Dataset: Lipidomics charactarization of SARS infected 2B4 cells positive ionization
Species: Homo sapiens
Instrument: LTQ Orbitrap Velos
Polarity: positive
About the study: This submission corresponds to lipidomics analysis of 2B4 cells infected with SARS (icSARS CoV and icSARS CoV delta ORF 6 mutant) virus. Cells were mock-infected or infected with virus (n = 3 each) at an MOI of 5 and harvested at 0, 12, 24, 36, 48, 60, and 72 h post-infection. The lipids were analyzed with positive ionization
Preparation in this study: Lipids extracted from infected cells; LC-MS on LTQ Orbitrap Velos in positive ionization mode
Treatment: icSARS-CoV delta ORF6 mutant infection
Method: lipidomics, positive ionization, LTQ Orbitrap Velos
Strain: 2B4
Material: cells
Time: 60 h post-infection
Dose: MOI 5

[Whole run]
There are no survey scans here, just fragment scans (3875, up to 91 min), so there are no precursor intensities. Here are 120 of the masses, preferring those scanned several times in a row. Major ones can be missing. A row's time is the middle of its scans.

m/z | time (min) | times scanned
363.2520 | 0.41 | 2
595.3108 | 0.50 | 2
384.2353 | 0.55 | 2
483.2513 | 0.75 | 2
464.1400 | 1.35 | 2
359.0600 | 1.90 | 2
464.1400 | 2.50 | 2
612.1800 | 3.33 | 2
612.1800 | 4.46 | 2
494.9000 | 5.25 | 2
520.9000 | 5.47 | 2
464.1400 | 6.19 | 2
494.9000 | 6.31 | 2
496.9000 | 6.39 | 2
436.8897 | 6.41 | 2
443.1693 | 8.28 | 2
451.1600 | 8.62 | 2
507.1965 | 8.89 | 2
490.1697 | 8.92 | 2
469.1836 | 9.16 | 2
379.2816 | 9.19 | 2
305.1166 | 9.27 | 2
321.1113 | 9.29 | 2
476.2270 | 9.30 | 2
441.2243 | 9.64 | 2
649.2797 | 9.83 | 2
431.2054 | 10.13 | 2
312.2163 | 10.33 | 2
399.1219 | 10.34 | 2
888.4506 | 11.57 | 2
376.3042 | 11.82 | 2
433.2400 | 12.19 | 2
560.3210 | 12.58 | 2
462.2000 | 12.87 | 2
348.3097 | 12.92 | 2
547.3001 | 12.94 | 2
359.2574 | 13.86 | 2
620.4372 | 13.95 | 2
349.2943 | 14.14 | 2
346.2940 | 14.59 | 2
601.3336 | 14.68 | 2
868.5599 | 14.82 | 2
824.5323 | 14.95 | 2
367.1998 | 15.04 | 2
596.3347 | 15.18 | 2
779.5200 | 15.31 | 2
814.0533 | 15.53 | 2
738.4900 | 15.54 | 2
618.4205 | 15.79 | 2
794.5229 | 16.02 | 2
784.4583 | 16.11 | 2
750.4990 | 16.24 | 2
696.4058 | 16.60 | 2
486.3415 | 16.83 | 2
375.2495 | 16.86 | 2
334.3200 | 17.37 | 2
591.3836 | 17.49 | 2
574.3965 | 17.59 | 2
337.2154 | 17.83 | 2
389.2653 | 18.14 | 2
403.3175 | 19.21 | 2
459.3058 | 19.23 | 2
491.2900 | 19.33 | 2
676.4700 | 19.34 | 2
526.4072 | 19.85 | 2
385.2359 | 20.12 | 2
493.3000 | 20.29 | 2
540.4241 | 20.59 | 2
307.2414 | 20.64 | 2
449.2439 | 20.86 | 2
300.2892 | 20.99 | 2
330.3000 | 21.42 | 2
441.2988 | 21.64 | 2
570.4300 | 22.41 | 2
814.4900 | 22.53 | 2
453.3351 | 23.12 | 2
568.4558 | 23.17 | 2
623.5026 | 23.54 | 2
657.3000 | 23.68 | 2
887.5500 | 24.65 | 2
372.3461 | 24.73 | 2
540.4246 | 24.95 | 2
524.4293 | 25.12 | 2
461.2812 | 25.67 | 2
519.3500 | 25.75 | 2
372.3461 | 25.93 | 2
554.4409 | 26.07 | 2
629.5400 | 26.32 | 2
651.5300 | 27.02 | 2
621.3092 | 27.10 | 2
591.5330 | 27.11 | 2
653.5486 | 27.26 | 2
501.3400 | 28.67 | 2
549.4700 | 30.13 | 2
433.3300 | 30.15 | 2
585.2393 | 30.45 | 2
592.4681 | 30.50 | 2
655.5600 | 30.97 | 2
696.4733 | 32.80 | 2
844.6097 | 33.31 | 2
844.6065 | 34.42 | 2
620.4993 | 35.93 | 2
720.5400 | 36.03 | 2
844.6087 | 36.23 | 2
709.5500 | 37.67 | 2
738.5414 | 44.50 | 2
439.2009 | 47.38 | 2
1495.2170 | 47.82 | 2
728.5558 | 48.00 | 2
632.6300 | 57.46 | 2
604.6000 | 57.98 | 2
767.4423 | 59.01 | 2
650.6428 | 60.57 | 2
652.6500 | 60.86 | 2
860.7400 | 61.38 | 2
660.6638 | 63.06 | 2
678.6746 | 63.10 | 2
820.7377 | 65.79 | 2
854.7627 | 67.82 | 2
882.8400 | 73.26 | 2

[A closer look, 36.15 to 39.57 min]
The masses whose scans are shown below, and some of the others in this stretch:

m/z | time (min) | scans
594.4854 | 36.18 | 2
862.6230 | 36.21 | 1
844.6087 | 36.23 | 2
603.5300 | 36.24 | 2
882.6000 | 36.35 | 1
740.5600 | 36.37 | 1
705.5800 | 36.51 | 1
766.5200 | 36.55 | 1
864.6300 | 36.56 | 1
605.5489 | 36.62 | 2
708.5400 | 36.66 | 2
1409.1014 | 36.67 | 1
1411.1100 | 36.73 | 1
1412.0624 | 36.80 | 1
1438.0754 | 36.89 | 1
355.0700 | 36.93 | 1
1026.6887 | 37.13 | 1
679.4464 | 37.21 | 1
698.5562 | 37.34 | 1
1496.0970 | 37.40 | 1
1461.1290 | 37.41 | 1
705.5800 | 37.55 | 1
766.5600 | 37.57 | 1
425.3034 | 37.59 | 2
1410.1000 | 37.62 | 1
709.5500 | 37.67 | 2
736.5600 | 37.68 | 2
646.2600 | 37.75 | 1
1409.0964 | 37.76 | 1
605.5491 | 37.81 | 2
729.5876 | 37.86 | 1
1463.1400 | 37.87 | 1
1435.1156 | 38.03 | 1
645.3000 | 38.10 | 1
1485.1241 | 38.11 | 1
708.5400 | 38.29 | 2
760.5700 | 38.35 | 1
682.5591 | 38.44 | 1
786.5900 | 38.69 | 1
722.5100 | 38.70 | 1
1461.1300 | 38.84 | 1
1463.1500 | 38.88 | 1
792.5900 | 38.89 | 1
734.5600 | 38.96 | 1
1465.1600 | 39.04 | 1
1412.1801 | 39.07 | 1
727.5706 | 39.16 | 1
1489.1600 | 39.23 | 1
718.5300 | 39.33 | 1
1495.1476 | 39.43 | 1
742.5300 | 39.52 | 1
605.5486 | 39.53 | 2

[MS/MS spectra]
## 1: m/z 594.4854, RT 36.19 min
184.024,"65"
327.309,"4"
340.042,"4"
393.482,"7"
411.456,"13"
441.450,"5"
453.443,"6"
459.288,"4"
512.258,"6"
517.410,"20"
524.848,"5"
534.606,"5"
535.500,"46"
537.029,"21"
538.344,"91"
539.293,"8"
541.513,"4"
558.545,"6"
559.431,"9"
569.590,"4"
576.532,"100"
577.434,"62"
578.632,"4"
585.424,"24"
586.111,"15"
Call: Ion formula C32H69NO6P+; adduct and structure open. A better scan would help confirm this. Much of the strong signal is not assigned to this ion.

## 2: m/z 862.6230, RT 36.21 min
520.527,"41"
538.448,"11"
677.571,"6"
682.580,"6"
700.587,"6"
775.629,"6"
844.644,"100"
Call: Best ion formula, uncertain: C46H88NO13+. A better scan would help confirm this. Much of the strong signal is not assigned to this ion.

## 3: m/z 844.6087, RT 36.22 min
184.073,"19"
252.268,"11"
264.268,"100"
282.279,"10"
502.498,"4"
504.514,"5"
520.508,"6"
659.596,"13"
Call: Best ion formula, uncertain: C46H86NO12+. Another ion of the same compound would help confirm this.
Peak assignments:
- 659.596 C43H79O4+
- 520.508 C34H66NO2+
- 504.514 C34H66NO+
- 502.498 C34H64NO+
- 282.279 C18H36NO+
- 264.268 C18H34N+
- 252.268 C17H34N+

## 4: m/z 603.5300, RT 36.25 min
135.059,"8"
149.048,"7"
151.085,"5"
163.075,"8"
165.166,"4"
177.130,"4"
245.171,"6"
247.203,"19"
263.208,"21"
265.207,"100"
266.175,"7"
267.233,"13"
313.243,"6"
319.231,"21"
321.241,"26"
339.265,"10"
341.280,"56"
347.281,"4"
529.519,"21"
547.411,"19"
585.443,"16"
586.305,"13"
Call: Ion formula C39H71O4+; adduct and structure open. A better scan would help confirm this. Much of the strong signal is not assigned to this ion.

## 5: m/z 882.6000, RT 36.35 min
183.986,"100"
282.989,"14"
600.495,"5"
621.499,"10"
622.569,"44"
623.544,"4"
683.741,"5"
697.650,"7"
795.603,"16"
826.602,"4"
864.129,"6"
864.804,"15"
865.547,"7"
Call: Best ion formula, uncertain: C52H85NO8P+. A better scan would help confirm this.

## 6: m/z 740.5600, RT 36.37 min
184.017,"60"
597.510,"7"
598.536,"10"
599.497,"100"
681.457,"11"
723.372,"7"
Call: Best ion formula, uncertain: C42H79NO7P+. A better scan would help confirm this.

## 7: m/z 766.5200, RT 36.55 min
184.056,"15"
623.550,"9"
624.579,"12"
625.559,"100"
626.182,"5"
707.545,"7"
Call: Best ion formula, uncertain: C43H75NO8P+. What was isolated is the M+2 isotope of that ion.

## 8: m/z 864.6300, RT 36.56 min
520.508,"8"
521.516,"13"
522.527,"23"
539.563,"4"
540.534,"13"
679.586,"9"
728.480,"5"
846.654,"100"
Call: Best ion formula, uncertain: C46H88NO13+. What was isolated is the M+2 isotope of that ion.

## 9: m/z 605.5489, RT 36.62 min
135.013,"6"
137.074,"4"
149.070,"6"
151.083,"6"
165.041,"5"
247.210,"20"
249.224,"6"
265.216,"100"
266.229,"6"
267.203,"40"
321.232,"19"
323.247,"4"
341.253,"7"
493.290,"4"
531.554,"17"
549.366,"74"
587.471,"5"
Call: Best ion formula, uncertain: C39H73O4+.

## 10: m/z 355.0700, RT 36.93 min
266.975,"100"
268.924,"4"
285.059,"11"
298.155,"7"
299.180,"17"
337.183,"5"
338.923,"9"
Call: Reads as siloxane background ion. A better scan would help confirm this.

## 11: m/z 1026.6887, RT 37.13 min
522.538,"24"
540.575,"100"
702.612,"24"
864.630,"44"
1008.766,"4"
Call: Best ion formula, uncertain: C52H100NO18+. A better scan would help confirm this. Much of the strong signal is not assigned to this ion.

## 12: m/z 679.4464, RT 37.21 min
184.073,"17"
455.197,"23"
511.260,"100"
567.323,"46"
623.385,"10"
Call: C42H64O5P+; most likely C42H63O5P as [M+H]+. No structure assigned. Likely class: Organic phosphoric acids and derivatives.
Peak assignments:
- 623.385 C38H56O5P+ loss of C4H8
- 567.323 C34H48O5P+
- 511.260 C30H40O5P+
- 455.197 C26H32O5P+

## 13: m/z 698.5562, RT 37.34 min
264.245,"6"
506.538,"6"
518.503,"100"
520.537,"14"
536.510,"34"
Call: Reads as inorganic or metal-containing ion.

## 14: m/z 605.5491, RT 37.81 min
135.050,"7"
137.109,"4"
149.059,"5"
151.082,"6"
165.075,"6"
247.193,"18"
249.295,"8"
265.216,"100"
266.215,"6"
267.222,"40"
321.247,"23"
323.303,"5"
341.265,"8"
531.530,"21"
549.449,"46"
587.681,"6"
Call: Ion formula C39H73O4+; adduct and structure open. A better scan would help confirm this.

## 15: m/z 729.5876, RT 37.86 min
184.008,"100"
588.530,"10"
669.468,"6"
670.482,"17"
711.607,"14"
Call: C41H82N2O6P+; most likely C41H81N2O6P as [M+H]+. No structure assigned. A better scan would help confirm this.

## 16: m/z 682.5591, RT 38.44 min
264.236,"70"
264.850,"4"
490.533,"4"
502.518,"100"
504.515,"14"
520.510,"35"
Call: Reads as inorganic or metal-containing ion.

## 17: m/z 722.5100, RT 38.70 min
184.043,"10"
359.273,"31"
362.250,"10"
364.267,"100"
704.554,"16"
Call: Best ion formula, uncertain: C41H73NO7P+.

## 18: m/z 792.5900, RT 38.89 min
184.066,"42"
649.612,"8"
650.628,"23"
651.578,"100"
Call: Best ion formula, uncertain: C46H83NO7P+. A better scan would help confirm this.

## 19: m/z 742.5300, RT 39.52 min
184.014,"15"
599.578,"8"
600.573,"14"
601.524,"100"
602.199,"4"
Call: Best ion formula, uncertain: C39H78NNaO8P+. A better scan would help confirm this.

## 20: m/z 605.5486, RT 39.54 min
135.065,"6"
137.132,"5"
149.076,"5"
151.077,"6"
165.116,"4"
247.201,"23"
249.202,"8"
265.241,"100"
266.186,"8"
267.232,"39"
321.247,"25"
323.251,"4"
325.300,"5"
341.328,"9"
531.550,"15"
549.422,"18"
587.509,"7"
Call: Ion formula C39H73O4+; adduct and structure open. A better scan would help confirm this.

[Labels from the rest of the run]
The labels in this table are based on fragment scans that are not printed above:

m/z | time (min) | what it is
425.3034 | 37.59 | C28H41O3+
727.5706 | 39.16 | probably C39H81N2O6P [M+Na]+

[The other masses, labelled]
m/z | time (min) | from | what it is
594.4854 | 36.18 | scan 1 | probably C32H69NO6P+ (the spectrum may be mixed)
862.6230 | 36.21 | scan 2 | tentatively C46H88NO13+ (the spectrum may be mixed)
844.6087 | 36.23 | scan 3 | tentatively C46H86NO12+
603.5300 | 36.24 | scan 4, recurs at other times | probably C39H71O4+ (the spectrum may be mixed) (perhaps background, or a peak's tail)
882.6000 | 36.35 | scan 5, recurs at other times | tentatively C52H85NO8P+ (perhaps background, or a peak's tail)
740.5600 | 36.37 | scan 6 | tentatively C42H79NO7P+
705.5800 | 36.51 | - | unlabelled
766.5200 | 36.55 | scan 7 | perhaps an isotope peak of C43H75NO8P+
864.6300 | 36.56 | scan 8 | perhaps an isotope peak of C46H88NO13+
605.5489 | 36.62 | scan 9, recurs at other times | tentatively C39H73O4+ (perhaps background, or a peak's tail)
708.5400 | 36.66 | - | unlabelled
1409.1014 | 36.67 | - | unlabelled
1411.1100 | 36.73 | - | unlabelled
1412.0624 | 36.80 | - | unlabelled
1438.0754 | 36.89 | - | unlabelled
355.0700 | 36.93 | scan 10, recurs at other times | probably a siloxane background ion (perhaps background, or a peak's tail)
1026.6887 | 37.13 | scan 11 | tentatively C52H100NO18+ (the spectrum may be mixed)
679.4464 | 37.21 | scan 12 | probably C42H63O5P [M+H]+
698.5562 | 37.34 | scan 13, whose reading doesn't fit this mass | unlabelled
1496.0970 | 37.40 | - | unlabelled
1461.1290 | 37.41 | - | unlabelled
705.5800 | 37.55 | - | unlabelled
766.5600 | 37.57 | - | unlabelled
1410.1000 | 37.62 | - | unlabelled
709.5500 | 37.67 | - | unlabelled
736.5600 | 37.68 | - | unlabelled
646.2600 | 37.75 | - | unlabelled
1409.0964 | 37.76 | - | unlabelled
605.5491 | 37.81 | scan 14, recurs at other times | probably C39H73O4+ (perhaps background, or a peak's tail)
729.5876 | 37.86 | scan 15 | probably C41H81N2O6P [M+H]+
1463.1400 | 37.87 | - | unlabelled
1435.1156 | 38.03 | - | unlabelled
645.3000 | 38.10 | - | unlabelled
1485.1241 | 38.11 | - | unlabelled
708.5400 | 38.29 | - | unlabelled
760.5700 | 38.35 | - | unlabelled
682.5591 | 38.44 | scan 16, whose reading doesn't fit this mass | unlabelled
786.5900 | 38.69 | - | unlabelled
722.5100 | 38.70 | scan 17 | tentatively C41H73NO7P+
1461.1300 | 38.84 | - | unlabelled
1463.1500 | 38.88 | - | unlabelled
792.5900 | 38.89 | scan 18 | tentatively C46H83NO7P+
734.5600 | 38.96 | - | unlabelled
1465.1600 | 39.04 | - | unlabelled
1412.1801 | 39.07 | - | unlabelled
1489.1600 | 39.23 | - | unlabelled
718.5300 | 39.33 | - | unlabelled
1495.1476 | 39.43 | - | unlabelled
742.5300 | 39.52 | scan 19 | tentatively C39H78NNaO8P+
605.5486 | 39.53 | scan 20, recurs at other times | probably C39H73O4+ (perhaps background, or a peak's tail)